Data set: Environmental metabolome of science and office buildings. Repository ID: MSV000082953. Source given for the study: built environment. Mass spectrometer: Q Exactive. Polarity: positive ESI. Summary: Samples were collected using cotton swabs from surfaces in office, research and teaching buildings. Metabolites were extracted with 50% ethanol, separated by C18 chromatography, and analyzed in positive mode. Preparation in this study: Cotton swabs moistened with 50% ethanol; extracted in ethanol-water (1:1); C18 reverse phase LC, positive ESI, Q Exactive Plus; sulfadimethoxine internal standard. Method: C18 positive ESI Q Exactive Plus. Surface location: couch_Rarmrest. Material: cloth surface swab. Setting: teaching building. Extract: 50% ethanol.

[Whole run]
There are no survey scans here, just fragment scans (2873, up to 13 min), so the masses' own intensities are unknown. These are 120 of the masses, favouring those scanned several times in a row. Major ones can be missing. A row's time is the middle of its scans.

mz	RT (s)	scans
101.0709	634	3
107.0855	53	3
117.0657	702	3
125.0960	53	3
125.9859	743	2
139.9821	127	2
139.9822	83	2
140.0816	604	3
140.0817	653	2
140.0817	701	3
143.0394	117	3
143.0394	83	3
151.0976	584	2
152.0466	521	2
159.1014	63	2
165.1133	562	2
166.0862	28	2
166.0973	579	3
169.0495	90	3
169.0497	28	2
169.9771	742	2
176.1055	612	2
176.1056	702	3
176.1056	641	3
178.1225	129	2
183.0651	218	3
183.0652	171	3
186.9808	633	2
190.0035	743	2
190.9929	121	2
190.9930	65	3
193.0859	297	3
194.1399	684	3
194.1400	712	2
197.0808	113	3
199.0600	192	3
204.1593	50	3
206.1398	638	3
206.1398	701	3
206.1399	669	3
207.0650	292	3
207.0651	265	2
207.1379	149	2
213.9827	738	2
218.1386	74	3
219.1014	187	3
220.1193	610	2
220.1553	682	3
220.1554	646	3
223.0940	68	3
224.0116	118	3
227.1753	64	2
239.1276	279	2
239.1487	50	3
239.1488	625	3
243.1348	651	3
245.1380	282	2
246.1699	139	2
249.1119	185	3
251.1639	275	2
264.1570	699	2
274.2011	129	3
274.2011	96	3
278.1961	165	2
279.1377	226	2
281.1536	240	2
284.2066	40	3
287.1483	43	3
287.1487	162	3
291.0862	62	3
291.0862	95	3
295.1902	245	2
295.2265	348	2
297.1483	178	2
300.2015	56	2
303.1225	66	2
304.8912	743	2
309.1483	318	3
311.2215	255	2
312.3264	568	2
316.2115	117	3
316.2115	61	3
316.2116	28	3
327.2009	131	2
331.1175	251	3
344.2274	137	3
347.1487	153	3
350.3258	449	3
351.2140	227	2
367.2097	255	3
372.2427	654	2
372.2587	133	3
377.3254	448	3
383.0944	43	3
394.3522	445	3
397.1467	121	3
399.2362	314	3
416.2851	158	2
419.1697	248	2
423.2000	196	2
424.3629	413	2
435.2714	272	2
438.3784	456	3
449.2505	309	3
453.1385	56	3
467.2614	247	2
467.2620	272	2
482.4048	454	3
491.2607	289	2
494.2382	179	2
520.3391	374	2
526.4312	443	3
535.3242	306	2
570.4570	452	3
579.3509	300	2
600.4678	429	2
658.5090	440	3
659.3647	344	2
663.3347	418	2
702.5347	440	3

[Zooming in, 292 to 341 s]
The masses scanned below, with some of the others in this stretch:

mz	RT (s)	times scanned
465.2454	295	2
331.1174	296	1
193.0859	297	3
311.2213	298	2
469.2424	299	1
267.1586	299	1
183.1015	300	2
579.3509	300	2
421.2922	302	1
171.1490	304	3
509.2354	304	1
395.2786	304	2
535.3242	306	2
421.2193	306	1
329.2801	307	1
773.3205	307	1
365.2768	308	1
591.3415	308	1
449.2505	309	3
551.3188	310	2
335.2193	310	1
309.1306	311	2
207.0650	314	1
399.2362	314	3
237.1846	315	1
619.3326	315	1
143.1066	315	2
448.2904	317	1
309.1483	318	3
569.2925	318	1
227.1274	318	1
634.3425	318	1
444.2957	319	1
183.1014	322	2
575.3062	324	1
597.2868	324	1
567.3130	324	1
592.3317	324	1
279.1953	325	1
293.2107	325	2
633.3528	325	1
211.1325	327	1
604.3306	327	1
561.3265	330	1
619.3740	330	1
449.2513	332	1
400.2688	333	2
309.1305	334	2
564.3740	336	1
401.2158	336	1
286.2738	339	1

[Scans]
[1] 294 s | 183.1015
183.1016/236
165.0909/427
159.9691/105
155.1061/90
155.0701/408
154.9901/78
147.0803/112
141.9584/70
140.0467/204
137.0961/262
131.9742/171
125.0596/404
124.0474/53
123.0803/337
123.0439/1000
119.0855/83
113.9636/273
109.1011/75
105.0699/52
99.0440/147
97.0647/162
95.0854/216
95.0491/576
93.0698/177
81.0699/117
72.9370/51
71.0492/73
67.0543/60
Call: The ion is C10H15O3+. Estimated probability 1.00.
Fragment ions:
  m/z 67.0543 C5H7+
  m/z 71.0492 C4H7O+
  m/z 81.0699 C6H9+
  m/z 93.0698 C7H9+ (loss of C3H6O3)
  m/z 95.0491 C6H7O+ (loss of C4H8O2)
  m/z 95.0854 C7H11+ (loss of C3H4O3)
  m/z 97.0647 C6H9O+ (loss of C4H6O2)
  m/z 99.0440 C5H7O2+ (loss of C5H8O)
  m/z 105.0699 C8H9+ (loss of C2H6O3)
  m/z 109.1011 C8H13+ (loss of C2H2O3)
  m/z 119.0855 C9H11+ (loss of CH2O2 + H2O)
  m/z 123.0439 C7H7O2+ (loss of C3H8O)
  m/z 123.0803 C8H11O+ (loss of C2H4O2)
  m/z 125.0596 C7H9O2+ (loss of C3H6O)
  m/z 137.0961 C9H13O+ (loss of CH2O2)
  m/z 140.0467 C7H8O3+•
  m/z 147.0803 C10H11O+ (loss of 2 H2O)
  m/z 155.0701 C8H11O3+ (loss of C2H4)
  m/z 155.1061 C9H15O2+ (loss of CO)
  m/z 165.0909 C10H13O2+ (loss of H2O)
  m/z 183.1016 C10H15O3+ precursor

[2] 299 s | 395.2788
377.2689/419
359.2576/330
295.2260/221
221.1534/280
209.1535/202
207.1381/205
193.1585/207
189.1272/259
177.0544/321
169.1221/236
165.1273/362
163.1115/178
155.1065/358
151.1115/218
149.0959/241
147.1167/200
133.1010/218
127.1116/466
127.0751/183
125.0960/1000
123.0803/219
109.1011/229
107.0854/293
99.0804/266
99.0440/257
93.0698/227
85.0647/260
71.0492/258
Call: The ion is C23H39O5+. Estimated probability 0.98.
Fragment ions:
  m/z 71.0492 C4H7O+
  m/z 85.0647 C5H9O+
  m/z 93.0698 C7H9+
  m/z 99.0440 C5H7O2+
  m/z 99.0804 C6H11O+
  m/z 107.0854 C8H11+
  m/z 109.1011 C8H13+
  m/z 123.0803 C8H11O+
  m/z 125.0960 C8H13O+
  m/z 127.0751 C7H11O2+
  m/z 127.1116 C8H15O+
  m/z 133.1010 C10H13+
  m/z 147.1167 C11H15+
  m/z 149.0959 C10H13O+
  m/z 151.1115 C10H15O+
  m/z 155.1065 C9H15O2+
  m/z 163.1115 C11H15O+
  m/z 165.1273 C11H17O+
  m/z 169.1221 C10H17O2+
  m/z 177.0544 C10H9O3+
  m/z 189.1272 C13H17O+
  m/z 193.1585 C13H21O+
  m/z 207.1381 C13H19O2+
  m/z 209.1535 C13H21O2+
  m/z 221.1534 C14H21O2+
  m/z 295.2260 C18H31O3+
  m/z 359.2576 C23H35O3+ (loss of 2 H2O)
  m/z 377.2689 C23H37O4+ (loss of H2O)

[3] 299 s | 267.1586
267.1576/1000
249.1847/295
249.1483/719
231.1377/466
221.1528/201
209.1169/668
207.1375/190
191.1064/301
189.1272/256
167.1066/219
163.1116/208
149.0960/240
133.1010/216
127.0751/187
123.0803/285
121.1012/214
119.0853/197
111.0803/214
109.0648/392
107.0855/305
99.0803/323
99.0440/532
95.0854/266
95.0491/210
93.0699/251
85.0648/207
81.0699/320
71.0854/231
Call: The ion is C15H23O4+. Estimated probability 1.00.
Fragment ions:
  m/z 71.0854 C5H11+
  m/z 81.0699 C6H9+
  m/z 85.0648 C5H9O+
  m/z 93.0699 C7H9+
  m/z 95.0491 C6H7O+
  m/z 95.0854 C7H11+
  m/z 99.0440 C5H7O2+
  m/z 99.0803 C6H11O+
  m/z 107.0855 C8H11+
  m/z 109.0648 C7H9O+
  m/z 111.0803 C7H11O+
  m/z 119.0853 C9H11+
  m/z 121.1012 C9H13+
  m/z 123.0803 C8H11O+
  m/z 127.0751 C7H11O2+
  m/z 133.1010 C10H13+
  m/z 149.0960 C10H13O+
  m/z 163.1116 C11H15O+
  m/z 167.1066 C10H15O2+
  m/z 189.1272 C13H17O+ (loss of C2H6O3)
  m/z 191.1064 C12H15O2+ (loss of C3H8O2)
  m/z 207.1375 C13H19O2+ (loss of C2H4O2)
  m/z 209.1169 C12H17O3+ (loss of C3H6O)
  m/z 221.1528 C14H21O2+ (loss of CH2O2)
  m/z 231.1377 C15H19O2+ (loss of 2 H2O)
  m/z 249.1483 C15H21O3+ (loss of H2O)
  m/z 267.1576 C15H23O4+ precursor

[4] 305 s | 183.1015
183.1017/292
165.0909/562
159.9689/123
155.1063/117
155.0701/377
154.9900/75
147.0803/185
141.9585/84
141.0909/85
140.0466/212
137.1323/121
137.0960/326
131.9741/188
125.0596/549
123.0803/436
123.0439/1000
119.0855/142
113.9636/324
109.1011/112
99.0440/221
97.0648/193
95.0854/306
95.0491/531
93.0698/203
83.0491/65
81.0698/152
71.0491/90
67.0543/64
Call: The ion is C10H15O3+. Estimated probability 1.00.
Fragment ions:
  m/z 67.0543 C5H7+
  m/z 71.0491 C4H7O+
  m/z 81.0698 C6H9+
  m/z 83.0491 C5H7O+
  m/z 93.0698 C7H9+ (loss of C3H6O3)
  m/z 95.0491 C6H7O+ (loss of C4H8O2)
  m/z 95.0854 C7H11+ (loss of C3H4O3)
  m/z 97.0648 C6H9O+ (loss of C4H6O2)
  m/z 99.0440 C5H7O2+ (loss of C5H8O)
  m/z 109.1011 C8H13+ (loss of C2H2O3)
  m/z 119.0855 C9H11+ (loss of CH2O2 + H2O)
  m/z 123.0439 C7H7O2+ (loss of C3H8O)
  m/z 123.0803 C8H11O+ (loss of C2H4O2)
  m/z 125.0596 C7H9O2+ (loss of C3H6O)
  m/z 137.0960 C9H13O+ (loss of CH2O2)
  m/z 140.0466 C7H8O3+•
  m/z 141.0909 C8H13O2+ (loss of C2H2O)
  m/z 147.0803 C10H11O+ (loss of 2 H2O)
  m/z 155.0701 C8H11O3+ (loss of C2H4)
  m/z 155.1063 C9H15O2+ (loss of CO)
  m/z 165.0909 C10H13O2+ (loss of H2O)
  m/z 183.1017 C10H15O3+ precursor

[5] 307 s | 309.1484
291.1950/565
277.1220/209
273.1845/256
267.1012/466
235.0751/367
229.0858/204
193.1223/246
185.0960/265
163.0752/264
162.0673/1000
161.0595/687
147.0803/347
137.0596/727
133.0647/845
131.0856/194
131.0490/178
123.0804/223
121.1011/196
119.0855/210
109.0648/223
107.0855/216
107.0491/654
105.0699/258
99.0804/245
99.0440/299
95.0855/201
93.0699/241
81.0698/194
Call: The ion is C20H21O3+. Estimated probability 0.98.
Fragment ions:
  m/z 81.0698 C6H9+
  m/z 93.0699 C7H9+
  m/z 95.0855 C7H11+
  m/z 99.0440 C5H7O2+
  m/z 99.0804 C6H11O+
  m/z 105.0699 C8H9+
  m/z 107.0491 C7H7O+
  m/z 107.0855 C8H11+
  m/z 109.0648 C7H9O+
  m/z 119.0855 C9H11+
  m/z 121.1011 C9H13+
  m/z 123.0804 C8H11O+
  m/z 131.0490 C9H7O+
  m/z 131.0856 C10H11+
  m/z 133.0647 C9H9O+
  m/z 137.0596 C8H9O2+
  m/z 147.0803 C10H11O+
  m/z 161.0595 C10H9O2+
  m/z 162.0673 C10H10O2+•
  m/z 163.0752 C10H11O2+
  m/z 185.0960 C13H13O+
  m/z 193.1223 C12H17O2+
  m/z 229.0858 C14H13O3+ (loss of C6H8)
  m/z 235.0751 C16H11O2+ (loss of C4H10O)
  m/z 267.1012 C17H15O3+ (loss of C3H6)
  m/z 277.1220 C19H17O2+ (loss of CH4O)

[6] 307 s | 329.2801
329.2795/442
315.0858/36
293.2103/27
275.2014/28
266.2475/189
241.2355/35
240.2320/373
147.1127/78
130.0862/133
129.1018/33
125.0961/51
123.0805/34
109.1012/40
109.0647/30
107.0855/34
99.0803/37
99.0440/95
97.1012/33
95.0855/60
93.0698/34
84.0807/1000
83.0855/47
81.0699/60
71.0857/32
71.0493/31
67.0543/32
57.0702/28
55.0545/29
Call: Ion C18H37N2O3+, likely [M+H]+ of C18H36N2O3; structure open. Estimated probability 0.88. Class: Carboxylic acids and derivatives.
Possible structures for C18H36N2O3 [M+H]+ (probability):
  26% Lauroyl Lysine, CCCCCCCCCCCC(=O)NCCCCC(N)C(=O)O
  8% Lys-C12:0, CCCCCCCCCCCC(=O)NC(CCCCN)C(=O)O
  66% something else
Fragment ions:
  m/z 81.0699 C6H9+
  m/z 83.0855 C6H11+
  m/z 84.0807 C5H10N+
  m/z 95.0855 C7H11+
  m/z 99.0440 C5H7O2+
  m/z 109.1012 C8H13+
  m/z 125.0961 C8H13O+
  m/z 130.0862 C6H12NO2+
  m/z 147.1127 C6H15N2O2+
  m/z 240.2320 C15H30NO+ (loss of C3H7NO2)
  m/z 266.2475 C17H32NO+ (loss of CH5NO2)
  m/z 329.2795 C18H37N2O3+ precursor

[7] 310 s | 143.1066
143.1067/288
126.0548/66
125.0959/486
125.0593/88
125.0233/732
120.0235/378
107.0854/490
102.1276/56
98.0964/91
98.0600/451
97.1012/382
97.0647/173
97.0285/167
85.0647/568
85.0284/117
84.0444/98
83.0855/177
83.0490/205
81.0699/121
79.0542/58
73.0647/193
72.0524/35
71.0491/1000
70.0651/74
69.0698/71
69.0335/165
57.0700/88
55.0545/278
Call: The ion is C8H15O2+. Estimated probability 1.00.
Fragment ions:
  m/z 55.0545 C4H7+ (loss of C4H8O2)
  m/z 57.0700 C4H9+ (loss of C4H6O2)
  m/z 69.0335 C4H5O+ (loss of C4H10O)
  m/z 69.0698 C5H9+ (loss of C3H6O2)
  m/z 71.0491 C4H7O+ (loss of C4H8O)
  m/z 73.0647 C4H9O+ (loss of C4H6O)
  m/z 79.0542 C6H7+
  m/z 81.0699 C6H9+ (loss of C2H6O2)
  m/z 83.0490 C5H7O+ (loss of C3H8O)
  m/z 83.0855 C6H11+ (loss of C2H4O2)
  m/z 85.0284 C4H5O2+ (loss of C4H10)
  m/z 85.0647 C5H9O+ (loss of C3H6O)
  m/z 97.0647 C6H9O+ (loss of C2H6O)
  m/z 97.1012 C7H13+ (loss of CH2O2)
  m/z 107.0854 C8H11+ (loss of 2 H2O)
  m/z 125.0959 C8H13O+ (loss of H2O)
  m/z 143.1067 C8H15O2+ precursor

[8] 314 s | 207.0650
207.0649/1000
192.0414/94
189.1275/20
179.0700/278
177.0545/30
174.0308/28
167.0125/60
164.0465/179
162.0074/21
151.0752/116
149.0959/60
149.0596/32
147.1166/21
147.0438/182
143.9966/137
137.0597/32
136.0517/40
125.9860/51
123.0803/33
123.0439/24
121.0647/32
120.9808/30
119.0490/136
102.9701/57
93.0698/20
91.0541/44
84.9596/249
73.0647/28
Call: Ion C11H11O4+, likely [M+H]+ of C11H10O4; structure open. Estimated probability 0.96.
Fragment ions:
  m/z 91.0541 C7H7+
  m/z 93.0698 C7H9+
  m/z 119.0490 C8H7O+ (loss of C3H4O3)
  m/z 121.0647 C8H9O+ (loss of C3H2O3)
  m/z 123.0439 C7H7O2+ (loss of C4H4O2)
  m/z 123.0803 C8H11O+ (loss of C3O3)
  m/z 136.0517 C8H8O2+•
  m/z 137.0597 C8H9O2+ (loss of C3H2O2)
  m/z 147.0438 C9H7O2+ (loss of C2H4O2)
  m/z 149.0596 C9H9O2+ (loss of C2H2O2)
  m/z 151.0752 C9H11O2+ (loss of C2O2)
  m/z 164.0465 C9H8O3+•
  m/z 174.0308 C10H6O3+•
  m/z 177.0545 C10H9O3+ (loss of CH2O)
  m/z 179.0700 C10H11O3+ (loss of CO)
  m/z 192.0414 C10H8O4+•
  m/z 207.0649 C11H11O4+ precursor

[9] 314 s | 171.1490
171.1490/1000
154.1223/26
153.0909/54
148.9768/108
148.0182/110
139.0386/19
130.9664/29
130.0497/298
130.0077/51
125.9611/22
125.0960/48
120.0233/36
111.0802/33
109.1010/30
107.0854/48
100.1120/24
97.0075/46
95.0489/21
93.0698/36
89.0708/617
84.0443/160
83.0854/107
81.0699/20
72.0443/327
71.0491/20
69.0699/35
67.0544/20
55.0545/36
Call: Ion C9H19N2O+, likely [M+H]+ of C9H18N2O; structure open. Estimated probability 0.91.
Possible structures for C9H18N2O [M+H]+ (probability):
  14% 3-Cyclohexyl-1,1-dimethylurea, CN(C)C(=O)NC1CCCCC1
  86% something else
Fragment ions:
  m/z 55.0545 C4H7+
  m/z 69.0699 C5H9+
  m/z 72.0443 C3H6NO+ (loss of C6H13N)
  m/z 83.0854 C6H11+ (loss of C3H8N2O)
  m/z 84.0443 C4H6NO+ (loss of C5H13N)
  m/z 89.0708 C3H9N2O+ (loss of C6H10)
  m/z 93.0698 C7H9+
  m/z 107.0854 C8H11+
  m/z 109.1010 C8H13+ (loss of CH6N2O)
  m/z 111.0802 C7H11O+ (loss of C2H8N2)
  m/z 125.0960 C8H13O+ (loss of CH6N2)
  m/z 154.1223 C9H16NO+ (loss of NH3)
  m/z 171.1490 C9H19N2O+ precursor

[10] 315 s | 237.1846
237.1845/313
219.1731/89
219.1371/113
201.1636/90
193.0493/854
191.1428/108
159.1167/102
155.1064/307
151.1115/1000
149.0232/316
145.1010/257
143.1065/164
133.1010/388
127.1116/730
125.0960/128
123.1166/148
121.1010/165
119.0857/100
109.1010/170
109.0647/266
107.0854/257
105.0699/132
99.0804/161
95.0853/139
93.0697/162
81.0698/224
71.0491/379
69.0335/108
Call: Ion C15H25O2+, likely [M+H]+ of C15H24O2; structure open. Estimated probability 0.79.
Fragment ions:
  m/z 69.0335 C4H5O+
  m/z 71.0491 C4H7O+
  m/z 81.0698 C6H9+
  m/z 93.0697 C7H9+
  m/z 95.0853 C7H11+
  m/z 99.0804 C6H11O+
  m/z 105.0699 C8H9+
  m/z 107.0854 C8H11+
  m/z 109.0647 C7H9O+
  m/z 109.1010 C8H13+
  m/z 119.0857 C9H11+
  m/z 121.1010 C9H13+
  m/z 123.1166 C9H15+
  m/z 125.0960 C8H13O+
  m/z 127.1116 C8H15O+
  m/z 133.1010 C10H13+
  m/z 143.1065 C8H15O2+ (loss of C7H10)
  m/z 151.1115 C10H15O+ (loss of C5H10O)
  m/z 155.1064 C9H15O2+ (loss of C6H10)
  m/z 159.1167 C12H15+
  m/z 191.1428 C13H19O+ (loss of C2H6O)
  m/z 201.1636 C15H21+ (loss of 2 H2O)
  m/z 237.1845 C15H25O2+ precursor

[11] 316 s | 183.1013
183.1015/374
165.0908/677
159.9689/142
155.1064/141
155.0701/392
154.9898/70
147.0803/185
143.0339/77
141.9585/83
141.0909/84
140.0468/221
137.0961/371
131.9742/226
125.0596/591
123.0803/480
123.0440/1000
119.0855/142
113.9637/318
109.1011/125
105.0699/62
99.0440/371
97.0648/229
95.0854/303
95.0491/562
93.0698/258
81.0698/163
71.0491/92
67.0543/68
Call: The ion is C10H15O3+. Estimated probability 1.00.
Fragment ions:
  m/z 67.0543 C5H7+
  m/z 71.0491 C4H7O+
  m/z 81.0698 C6H9+
  m/z 93.0698 C7H9+ (loss of C3H6O3)
  m/z 95.0491 C6H7O+ (loss of C4H8O2)
  m/z 95.0854 C7H11+ (loss of C3H4O3)
  m/z 97.0648 C6H9O+ (loss of C4H6O2)
  m/z 99.0440 C5H7O2+ (loss of C5H8O)
  m/z 105.0699 C8H9+ (loss of C2H6O3)
  m/z 109.1011 C8H13+ (loss of C2H2O3)
  m/z 119.0855 C9H11+ (loss of CH2O2 + H2O)
  m/z 123.0440 C7H7O2+ (loss of C3H8O)
  m/z 123.0803 C8H11O+ (loss of C2H4O2)
  m/z 125.0596 C7H9O2+ (loss of C3H6O)
  m/z 137.0961 C9H13O+ (loss of CH2O2)
  m/z 140.0468 C7H8O3+•
  m/z 141.0909 C8H13O2+ (loss of C2H2O)
  m/z 147.0803 C10H11O+ (loss of 2 H2O)
  m/z 155.0701 C8H11O3+ (loss of C2H4)
  m/z 155.1064 C9H15O2+ (loss of CO)
  m/z 165.0908 C10H13O2+ (loss of H2O)
  m/z 183.1015 C10H15O3+ precursor

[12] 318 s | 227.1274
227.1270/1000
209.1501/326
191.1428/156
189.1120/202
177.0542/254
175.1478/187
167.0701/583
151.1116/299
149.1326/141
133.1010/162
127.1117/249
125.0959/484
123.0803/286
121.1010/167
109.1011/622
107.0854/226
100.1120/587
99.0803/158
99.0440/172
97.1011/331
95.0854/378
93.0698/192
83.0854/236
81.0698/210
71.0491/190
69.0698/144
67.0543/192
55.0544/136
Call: The ion is C12H19O4+. Estimated probability 0.99.
Fragment ions:
  m/z 55.0544 C4H7+
  m/z 67.0543 C5H7+
  m/z 69.0698 C5H9+
  m/z 71.0491 C4H7O+
  m/z 81.0698 C6H9+
  m/z 83.0854 C6H11+
  m/z 93.0698 C7H9+
  m/z 95.0854 C7H11+
  m/z 97.1011 C7H13+
  m/z 99.0440 C5H7O2+
  m/z 99.0803 C6H11O+
  m/z 107.0854 C8H11+
  m/z 109.1011 C8H13+
  m/z 121.1010 C9H13+
  m/z 123.0803 C8H11O+
  m/z 125.0959 C8H13O+
  m/z 127.1117 C8H15O+
  m/z 133.1010 C10H13+ (loss of C2H6O4)
  m/z 149.1326 C11H17+ (loss of CH2O4)
  m/z 151.1116 C10H15O+ (loss of C2H4O3)
  m/z 167.0701 C9H11O3+ (loss of C3H8O)
  m/z 189.1120 C9H17O4+ (loss of C3H2)
  m/z 227.1270 C12H19O4+ precursor

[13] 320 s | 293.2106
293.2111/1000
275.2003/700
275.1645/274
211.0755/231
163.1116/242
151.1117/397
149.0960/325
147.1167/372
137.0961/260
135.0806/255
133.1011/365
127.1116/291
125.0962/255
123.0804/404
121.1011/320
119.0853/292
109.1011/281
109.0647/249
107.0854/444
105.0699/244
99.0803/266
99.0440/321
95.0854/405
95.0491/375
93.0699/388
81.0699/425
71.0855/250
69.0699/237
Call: The ion is C18H29O3+. Estimated probability 1.00. Class: Fatty Acyls.
Fragment ions:
  m/z 69.0699 C5H9+
  m/z 71.0855 C5H11+
  m/z 81.0699 C6H9+
  m/z 93.0699 C7H9+
  m/z 95.0491 C6H7O+
  m/z 95.0854 C7H11+
  m/z 99.0440 C5H7O2+
  m/z 99.0803 C6H11O+
  m/z 105.0699 C8H9+
  m/z 107.0854 C8H11+
  m/z 109.0647 C7H9O+
  m/z 109.1011 C8H13+
  m/z 119.0853 C9H11+
  m/z 121.1011 C9H13+
  m/z 123.0804 C8H11O+
  m/z 125.0962 C8H13O+
  m/z 127.1116 C8H15O+
  m/z 133.1011 C10H13+
  m/z 135.0806 C9H11O+
  m/z 137.0961 C9H13O+
  m/z 147.1167 C11H15+
  m/z 149.0960 C10H13O+
  m/z 151.1117 C10H15O+
  m/z 163.1116 C11H15O+
  m/z 275.2003 C18H27O2+ (loss of H2O)
  m/z 293.2111 C18H29O3+ precursor

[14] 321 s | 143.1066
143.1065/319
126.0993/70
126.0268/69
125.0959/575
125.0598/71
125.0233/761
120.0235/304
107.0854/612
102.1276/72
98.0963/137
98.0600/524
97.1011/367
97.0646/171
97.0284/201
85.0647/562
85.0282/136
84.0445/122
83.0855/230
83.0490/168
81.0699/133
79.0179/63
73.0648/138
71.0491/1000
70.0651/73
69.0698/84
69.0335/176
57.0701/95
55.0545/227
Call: The ion is C8H15O2+. Estimated probability 1.00.
Fragment ions:
  m/z 55.0545 C4H7+ (loss of C4H8O2)
  m/z 57.0701 C4H9+ (loss of C4H6O2)
  m/z 69.0335 C4H5O+ (loss of C4H10O)
  m/z 69.0698 C5H9+ (loss of C3H6O2)
  m/z 71.0491 C4H7O+ (loss of C4H8O)
  m/z 73.0648 C4H9O+ (loss of C4H6O)
  m/z 81.0699 C6H9+ (loss of C2H6O2)
  m/z 83.0490 C5H7O+ (loss of C3H8O)
  m/z 83.0855 C6H11+ (loss of C2H4O2)
  m/z 85.0282 C4H5O2+ (loss of C4H10)
  m/z 85.0647 C5H9O+ (loss of C3H6O)
  m/z 97.0646 C6H9O+ (loss of C2H6O)
  m/z 97.1011 C7H13+ (loss of CH2O2)
  m/z 107.0854 C8H11+ (loss of 2 H2O)
  m/z 125.0959 C8H13O+ (loss of H2O)
  m/z 143.1065 C8H15O2+ precursor

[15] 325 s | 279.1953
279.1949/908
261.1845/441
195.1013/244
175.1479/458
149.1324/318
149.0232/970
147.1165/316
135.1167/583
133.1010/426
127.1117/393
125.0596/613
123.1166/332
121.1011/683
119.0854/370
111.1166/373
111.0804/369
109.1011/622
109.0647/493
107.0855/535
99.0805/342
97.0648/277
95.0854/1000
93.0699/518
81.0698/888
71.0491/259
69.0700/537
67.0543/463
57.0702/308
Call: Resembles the [M+H]+ spectrum of b-Caryophyllene oxide (C=C1CCC2OC2(C)CCC2C1CC2(C)C, m/z 221.1900); the precursor differs by +C2H2O2. Formula C17H26O3, [M+H]+. The scaffold is a hypothesis.
Fragment ions:
  m/z 57.0702 C4H9+
  m/z 67.0543 C5H7+
  m/z 69.0700 C5H9+
  m/z 71.0491 C4H7O+
  m/z 81.0698 C6H9+
  m/z 93.0699 C7H9+
  m/z 95.0854 C7H11+
  m/z 97.0648 C6H9O+
  m/z 107.0855 C8H11+
  m/z 109.0647 C7H9O+
  m/z 109.1011 C8H13+
  m/z 111.0804 C7H11O+
  m/z 111.1166 C8H15+
  m/z 119.0854 C9H11+
  m/z 121.1011 C9H13+
  m/z 123.1166 C9H15+
  m/z 125.0596 C7H9O2+
  m/z 133.1010 C10H13+
  m/z 135.1167 C10H15+
  m/z 147.1165 C11H15+
  m/z 149.1324 C11H17+
  m/z 175.1479 C13H19+
  m/z 195.1013 C11H15O3+ (loss of C6H12)
  m/z 261.1845 C17H25O2+ (loss of H2O)
  m/z 279.1949 C17H27O3+ precursor

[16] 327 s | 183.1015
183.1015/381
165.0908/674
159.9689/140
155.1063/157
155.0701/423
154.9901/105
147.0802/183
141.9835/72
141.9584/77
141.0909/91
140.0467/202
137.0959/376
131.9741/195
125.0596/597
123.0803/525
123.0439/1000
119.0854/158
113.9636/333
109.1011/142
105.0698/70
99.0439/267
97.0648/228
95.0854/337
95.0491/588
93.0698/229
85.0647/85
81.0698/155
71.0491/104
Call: The ion is C10H15O3+. Estimated probability 1.00.
Fragment ions:
  m/z 71.0491 C4H7O+
  m/z 81.0698 C6H9+
  m/z 85.0647 C5H9O+ (loss of C5H6O2)
  m/z 93.0698 C7H9+ (loss of C3H6O3)
  m/z 95.0491 C6H7O+ (loss of C4H8O2)
  m/z 95.0854 C7H11+ (loss of C3H4O3)
  m/z 97.0648 C6H9O+ (loss of C4H6O2)
  m/z 99.0439 C5H7O2+ (loss of C5H8O)
  m/z 105.0698 C8H9+ (loss of C2H6O3)
  m/z 109.1011 C8H13+ (loss of C2H2O3)
  m/z 119.0854 C9H11+ (loss of CH2O2 + H2O)
  m/z 123.0439 C7H7O2+ (loss of C3H8O)
  m/z 123.0803 C8H11O+ (loss of C2H4O2)
  m/z 125.0596 C7H9O2+ (loss of C3H6O)
  m/z 137.0959 C9H13O+ (loss of CH2O2)
  m/z 140.0467 C7H8O3+•
  m/z 141.0909 C8H13O2+ (loss of C2H2O)
  m/z 147.0802 C10H11O+ (loss of 2 H2O)
  m/z 155.0701 C8H11O3+ (loss of C2H4)
  m/z 155.1063 C9H15O2+ (loss of CO)
  m/z 165.0908 C10H13O2+ (loss of H2O)
  m/z 183.1015 C10H15O3+ precursor

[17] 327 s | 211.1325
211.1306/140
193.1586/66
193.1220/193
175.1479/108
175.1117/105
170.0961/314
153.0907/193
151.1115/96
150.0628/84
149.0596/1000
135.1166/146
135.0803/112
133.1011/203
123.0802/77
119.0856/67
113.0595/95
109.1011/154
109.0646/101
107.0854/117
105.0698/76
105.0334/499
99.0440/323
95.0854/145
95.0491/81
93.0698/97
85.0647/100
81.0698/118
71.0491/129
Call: The ion is C12H19O3+. Estimated probability 1.00.
Fragment ions:
  m/z 71.0491 C4H7O+
  m/z 81.0698 C6H9+
  m/z 85.0647 C5H9O+
  m/z 93.0698 C7H9+
  m/z 95.0491 C6H7O+
  m/z 95.0854 C7H11+
  m/z 99.0440 C5H7O2+
  m/z 105.0334 C7H5O+
  m/z 105.0698 C8H9+
  m/z 107.0854 C8H11+
  m/z 109.0646 C7H9O+
  m/z 109.1011 C8H13+
  m/z 113.0595 C6H9O2+ (loss of C6H10O)
  m/z 119.0856 C9H11+ (loss of C3H8O3)
  m/z 123.0802 C8H11O+ (loss of C4H8O2)
  m/z 133.1011 C10H13+ (loss of C2H6O3)
  m/z 135.0803 C9H11O+ (loss of C3H8O2)
  m/z 135.1166 C10H15+ (loss of C2H4O3)
  m/z 149.0596 C9H9O2+
  m/z 151.1115 C10H15O+ (loss of C2H4O2)
  m/z 153.0907 C9H13O2+ (loss of C3H6O)
  m/z 175.1117 C12H15O+ (loss of 2 H2O)
  m/z 193.1220 C12H17O2+ (loss of H2O)
  m/z 211.1306 C12H19O3+ precursor

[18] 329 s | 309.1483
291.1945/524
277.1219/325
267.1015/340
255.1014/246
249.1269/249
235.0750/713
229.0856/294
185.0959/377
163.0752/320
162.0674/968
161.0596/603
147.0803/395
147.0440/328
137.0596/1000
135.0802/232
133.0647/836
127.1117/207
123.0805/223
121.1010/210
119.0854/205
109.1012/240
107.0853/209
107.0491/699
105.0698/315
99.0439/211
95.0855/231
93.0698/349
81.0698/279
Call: The ion is C20H21O3+. Estimated probability 0.97.
Fragment ions:
  m/z 81.0698 C6H9+
  m/z 93.0698 C7H9+
  m/z 95.0855 C7H11+
  m/z 99.0439 C5H7O2+
  m/z 105.0698 C8H9+
  m/z 107.0491 C7H7O+
  m/z 107.0853 C8H11+
  m/z 109.1012 C8H13+
  m/z 119.0854 C9H11+
  m/z 121.1010 C9H13+
  m/z 123.0805 C8H11O+
  m/z 127.1117 C8H15O+
  m/z 133.0647 C9H9O+
  m/z 135.0802 C9H11O+
  m/z 137.0596 C8H9O2+
  m/z 147.0440 C9H7O2+
  m/z 147.0803 C10H11O+
  m/z 161.0596 C10H9O2+
  m/z 162.0674 C10H10O2+•
  m/z 163.0752 C10H11O2+
  m/z 185.0959 C13H13O+
  m/z 229.0856 C14H13O3+ (loss of C6H8)
  m/z 235.0750 C16H11O2+ (loss of C4H10O)
  m/z 249.1269 C18H17O+ (loss of C2H4O2)
  m/z 255.1014 C16H15O3+ (loss of C4H6)
  m/z 267.1015 C17H15O3+ (loss of C3H6)
  m/z 277.1219 C19H17O2+ (loss of CH4O)

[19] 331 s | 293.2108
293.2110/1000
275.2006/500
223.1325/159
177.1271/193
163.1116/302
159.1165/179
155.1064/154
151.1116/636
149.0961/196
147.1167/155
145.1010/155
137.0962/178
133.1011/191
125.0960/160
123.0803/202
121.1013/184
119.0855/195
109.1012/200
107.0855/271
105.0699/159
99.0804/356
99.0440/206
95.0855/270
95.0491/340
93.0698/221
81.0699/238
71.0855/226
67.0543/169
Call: The ion is C18H29O3+. Estimated probability 1.00.
Fragment ions:
  m/z 67.0543 C5H7+
  m/z 71.0855 C5H11+
  m/z 81.0699 C6H9+
  m/z 93.0698 C7H9+
  m/z 95.0491 C6H7O+
  m/z 95.0855 C7H11+
  m/z 99.0440 C5H7O2+
  m/z 99.0804 C6H11O+
  m/z 105.0699 C8H9+
  m/z 107.0855 C8H11+
  m/z 109.1012 C8H13+
  m/z 119.0855 C9H11+
  m/z 121.1013 C9H13+
  m/z 123.0803 C8H11O+
  m/z 125.0960 C8H13O+
  m/z 133.1011 C10H13+
  m/z 137.0962 C9H13O+
  m/z 145.1010 C11H13+
  m/z 147.1167 C11H15+
  m/z 149.0961 C10H13O+
  m/z 151.1116 C10H15O+
  m/z 155.1064 C9H15O2+
  m/z 159.1165 C12H15+
  m/z 163.1116 C11H15O+
  m/z 177.1271 C12H17O+
  m/z 223.1325 C13H19O3+ (loss of C5H10)
  m/z 275.2006 C18H27O2+ (loss of H2O)
  m/z 293.2110 C18H29O3+ precursor

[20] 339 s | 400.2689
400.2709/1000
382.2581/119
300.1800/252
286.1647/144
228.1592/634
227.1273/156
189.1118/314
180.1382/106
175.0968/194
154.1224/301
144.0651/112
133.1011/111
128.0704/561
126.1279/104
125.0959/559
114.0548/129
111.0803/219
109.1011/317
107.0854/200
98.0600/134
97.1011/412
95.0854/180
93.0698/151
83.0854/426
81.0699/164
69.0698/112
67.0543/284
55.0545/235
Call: The ion is C21H38NO6+. Estimated probability 0.99.
Fragment ions:
  m/z 55.0545 C4H7+
  m/z 67.0543 C5H7+
  m/z 69.0698 C5H9+
  m/z 81.0699 C6H9+
  m/z 83.0854 C6H11+
  m/z 93.0698 C7H9+
  m/z 95.0854 C7H11+
  m/z 97.1011 C7H13+
  m/z 98.0600 C5H8NO+
  m/z 107.0854 C8H11+
  m/z 109.1011 C8H13+
  m/z 111.0803 C7H11O+
  m/z 114.0548 C5H8NO2+
  m/z 125.0959 C8H13O+
  m/z 126.1279 C8H16N+
  m/z 128.0704 C6H10NO2+
  m/z 133.1011 C10H13+
  m/z 144.0651 C6H10NO3+
  m/z 154.1224 C9H16NO+
  m/z 175.0968 C8H15O4+
  m/z 180.1382 C11H18NO+
  m/z 189.1118 C9H17O4+
  m/z 227.1273 C12H19O4+
  m/z 228.1592 C12H22NO3+
  m/z 286.1647 C14H24NO5+
  m/z 300.1800 C15H26NO5+
  m/z 382.2581 C21H36NO5+ (loss of H2O)
  m/z 400.2709 C21H38NO6+ precursor

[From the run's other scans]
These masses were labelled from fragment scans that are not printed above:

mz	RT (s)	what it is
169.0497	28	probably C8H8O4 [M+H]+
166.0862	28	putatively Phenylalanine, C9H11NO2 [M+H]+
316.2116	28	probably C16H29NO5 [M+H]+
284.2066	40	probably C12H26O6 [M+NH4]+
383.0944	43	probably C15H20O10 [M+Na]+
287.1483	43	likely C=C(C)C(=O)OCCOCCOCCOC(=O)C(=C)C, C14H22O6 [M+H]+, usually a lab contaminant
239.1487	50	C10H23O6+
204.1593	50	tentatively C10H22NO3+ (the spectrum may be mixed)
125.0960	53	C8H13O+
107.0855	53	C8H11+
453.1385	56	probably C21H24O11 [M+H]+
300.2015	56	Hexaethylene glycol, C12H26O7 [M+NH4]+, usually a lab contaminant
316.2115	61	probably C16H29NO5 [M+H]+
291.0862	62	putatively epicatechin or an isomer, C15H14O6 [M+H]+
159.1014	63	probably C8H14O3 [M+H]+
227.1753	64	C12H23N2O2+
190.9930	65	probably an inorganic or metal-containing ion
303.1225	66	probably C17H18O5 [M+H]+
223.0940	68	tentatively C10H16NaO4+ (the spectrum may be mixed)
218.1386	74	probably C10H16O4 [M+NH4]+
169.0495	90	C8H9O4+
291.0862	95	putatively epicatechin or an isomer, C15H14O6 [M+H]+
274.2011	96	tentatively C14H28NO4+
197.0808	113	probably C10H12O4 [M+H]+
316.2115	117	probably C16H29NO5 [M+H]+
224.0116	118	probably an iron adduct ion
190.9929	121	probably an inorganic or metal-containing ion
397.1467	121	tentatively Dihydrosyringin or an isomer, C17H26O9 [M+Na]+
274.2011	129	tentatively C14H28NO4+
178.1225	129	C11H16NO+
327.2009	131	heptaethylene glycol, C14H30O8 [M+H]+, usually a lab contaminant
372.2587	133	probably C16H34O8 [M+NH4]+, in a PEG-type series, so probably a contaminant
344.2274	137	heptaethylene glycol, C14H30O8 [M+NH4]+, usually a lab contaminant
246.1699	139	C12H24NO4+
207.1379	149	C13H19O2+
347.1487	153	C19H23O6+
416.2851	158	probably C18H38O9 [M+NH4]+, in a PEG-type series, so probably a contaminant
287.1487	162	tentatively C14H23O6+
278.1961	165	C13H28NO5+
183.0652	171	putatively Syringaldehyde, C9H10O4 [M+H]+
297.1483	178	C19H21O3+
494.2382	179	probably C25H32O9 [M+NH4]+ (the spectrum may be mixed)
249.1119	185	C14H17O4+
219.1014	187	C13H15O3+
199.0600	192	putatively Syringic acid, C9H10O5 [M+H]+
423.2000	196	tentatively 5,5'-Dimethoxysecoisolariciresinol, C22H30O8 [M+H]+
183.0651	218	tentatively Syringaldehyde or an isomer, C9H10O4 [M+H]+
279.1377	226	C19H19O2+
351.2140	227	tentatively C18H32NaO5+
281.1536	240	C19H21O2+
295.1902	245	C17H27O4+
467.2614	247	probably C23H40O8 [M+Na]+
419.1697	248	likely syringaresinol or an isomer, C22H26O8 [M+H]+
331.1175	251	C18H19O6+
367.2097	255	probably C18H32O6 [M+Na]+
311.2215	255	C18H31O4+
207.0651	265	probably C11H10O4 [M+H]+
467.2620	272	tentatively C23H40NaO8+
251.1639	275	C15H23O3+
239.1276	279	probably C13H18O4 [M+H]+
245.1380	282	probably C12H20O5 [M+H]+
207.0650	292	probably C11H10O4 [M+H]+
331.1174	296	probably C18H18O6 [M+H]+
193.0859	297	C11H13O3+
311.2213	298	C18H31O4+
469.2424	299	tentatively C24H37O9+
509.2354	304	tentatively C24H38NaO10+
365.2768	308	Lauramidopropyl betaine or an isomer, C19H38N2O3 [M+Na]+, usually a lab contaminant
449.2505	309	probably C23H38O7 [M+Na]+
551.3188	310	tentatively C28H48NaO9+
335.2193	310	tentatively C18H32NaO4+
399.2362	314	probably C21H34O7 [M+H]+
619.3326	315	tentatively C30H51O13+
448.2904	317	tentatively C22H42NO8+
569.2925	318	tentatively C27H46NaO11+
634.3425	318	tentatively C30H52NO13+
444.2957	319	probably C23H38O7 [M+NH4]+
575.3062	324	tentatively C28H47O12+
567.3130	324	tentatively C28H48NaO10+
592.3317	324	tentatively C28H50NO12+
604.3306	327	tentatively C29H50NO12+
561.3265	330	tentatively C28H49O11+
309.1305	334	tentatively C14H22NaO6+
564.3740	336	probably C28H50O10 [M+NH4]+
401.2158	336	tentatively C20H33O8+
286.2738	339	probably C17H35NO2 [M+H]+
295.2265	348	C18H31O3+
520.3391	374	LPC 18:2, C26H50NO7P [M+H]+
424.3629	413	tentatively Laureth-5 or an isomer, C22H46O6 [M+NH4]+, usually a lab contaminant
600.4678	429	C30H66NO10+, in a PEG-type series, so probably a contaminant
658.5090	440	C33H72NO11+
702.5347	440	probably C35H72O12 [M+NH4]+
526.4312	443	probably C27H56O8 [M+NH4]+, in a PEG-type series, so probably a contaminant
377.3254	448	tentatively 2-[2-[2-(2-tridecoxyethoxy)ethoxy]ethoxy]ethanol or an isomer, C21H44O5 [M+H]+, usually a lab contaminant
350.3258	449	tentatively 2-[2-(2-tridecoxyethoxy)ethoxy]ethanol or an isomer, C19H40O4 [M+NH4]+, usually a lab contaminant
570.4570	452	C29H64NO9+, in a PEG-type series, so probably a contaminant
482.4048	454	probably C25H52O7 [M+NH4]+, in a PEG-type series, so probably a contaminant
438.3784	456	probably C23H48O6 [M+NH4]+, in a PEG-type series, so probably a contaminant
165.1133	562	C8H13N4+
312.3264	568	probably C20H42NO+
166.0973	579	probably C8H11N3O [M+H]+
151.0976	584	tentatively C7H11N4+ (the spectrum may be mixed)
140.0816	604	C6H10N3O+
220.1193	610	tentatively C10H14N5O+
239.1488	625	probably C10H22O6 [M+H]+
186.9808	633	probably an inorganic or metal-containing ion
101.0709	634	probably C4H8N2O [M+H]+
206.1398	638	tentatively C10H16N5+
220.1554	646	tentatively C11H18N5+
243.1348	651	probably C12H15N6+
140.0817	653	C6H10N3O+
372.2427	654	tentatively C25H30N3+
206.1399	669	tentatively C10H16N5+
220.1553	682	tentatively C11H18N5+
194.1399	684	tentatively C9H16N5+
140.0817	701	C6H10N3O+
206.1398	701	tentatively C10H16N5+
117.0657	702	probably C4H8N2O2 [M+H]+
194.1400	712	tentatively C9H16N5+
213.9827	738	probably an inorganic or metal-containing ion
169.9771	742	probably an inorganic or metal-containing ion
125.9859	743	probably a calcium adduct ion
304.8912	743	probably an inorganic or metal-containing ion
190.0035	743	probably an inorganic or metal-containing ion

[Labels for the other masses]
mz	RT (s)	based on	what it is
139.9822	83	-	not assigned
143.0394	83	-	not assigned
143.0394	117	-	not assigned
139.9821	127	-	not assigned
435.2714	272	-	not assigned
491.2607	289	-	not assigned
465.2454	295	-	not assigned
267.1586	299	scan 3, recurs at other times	C15H23O4+ (perhaps background, or a peak's tail)
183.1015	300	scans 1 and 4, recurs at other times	C10H15O3+ (perhaps background, or a peak's tail)
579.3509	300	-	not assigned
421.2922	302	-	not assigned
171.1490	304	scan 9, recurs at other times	probably C9H18N2O [M+H]+ (perhaps background, or a peak's tail)
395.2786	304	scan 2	C23H39O5+
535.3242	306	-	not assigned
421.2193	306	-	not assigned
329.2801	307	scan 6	probably C18H36N2O3 [M+H]+
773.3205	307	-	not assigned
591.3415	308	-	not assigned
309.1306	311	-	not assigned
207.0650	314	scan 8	probably C11H10O4 [M+H]+
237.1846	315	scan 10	probably C15H24O2 [M+H]+
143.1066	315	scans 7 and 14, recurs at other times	C8H15O2+ (perhaps background, or a peak's tail)
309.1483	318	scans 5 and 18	C20H21O3+
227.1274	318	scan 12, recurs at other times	C12H19O4+ (perhaps background, or a peak's tail)
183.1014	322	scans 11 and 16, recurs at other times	C10H15O3+ (perhaps background, or a peak's tail)
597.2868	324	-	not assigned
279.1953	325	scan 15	probably C17H26O3 [M+H]+
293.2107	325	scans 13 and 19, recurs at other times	C18H29O3+ (perhaps background, or a peak's tail)
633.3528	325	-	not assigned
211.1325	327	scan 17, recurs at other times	C12H19O3+ (perhaps background, or a peak's tail)
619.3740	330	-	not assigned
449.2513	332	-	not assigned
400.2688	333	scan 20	C21H38NO6+
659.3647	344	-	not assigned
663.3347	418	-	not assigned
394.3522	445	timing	probably [M+NH4]+ of the molecule that gives 377.3254 (C21H44O5), usually a lab contaminant
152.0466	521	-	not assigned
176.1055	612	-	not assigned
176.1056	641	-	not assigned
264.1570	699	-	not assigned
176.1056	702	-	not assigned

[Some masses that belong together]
- At 448 s, 2 masses probably come from one molecule, tentatively 2-[2-[2-(2-tridecoxyethoxy)ethoxy]ethoxy]ethanol or an isomer (C21H44O5), usually a lab contaminant: 377.3254 [M+H]+ and 394.3522 [M+NH4]+.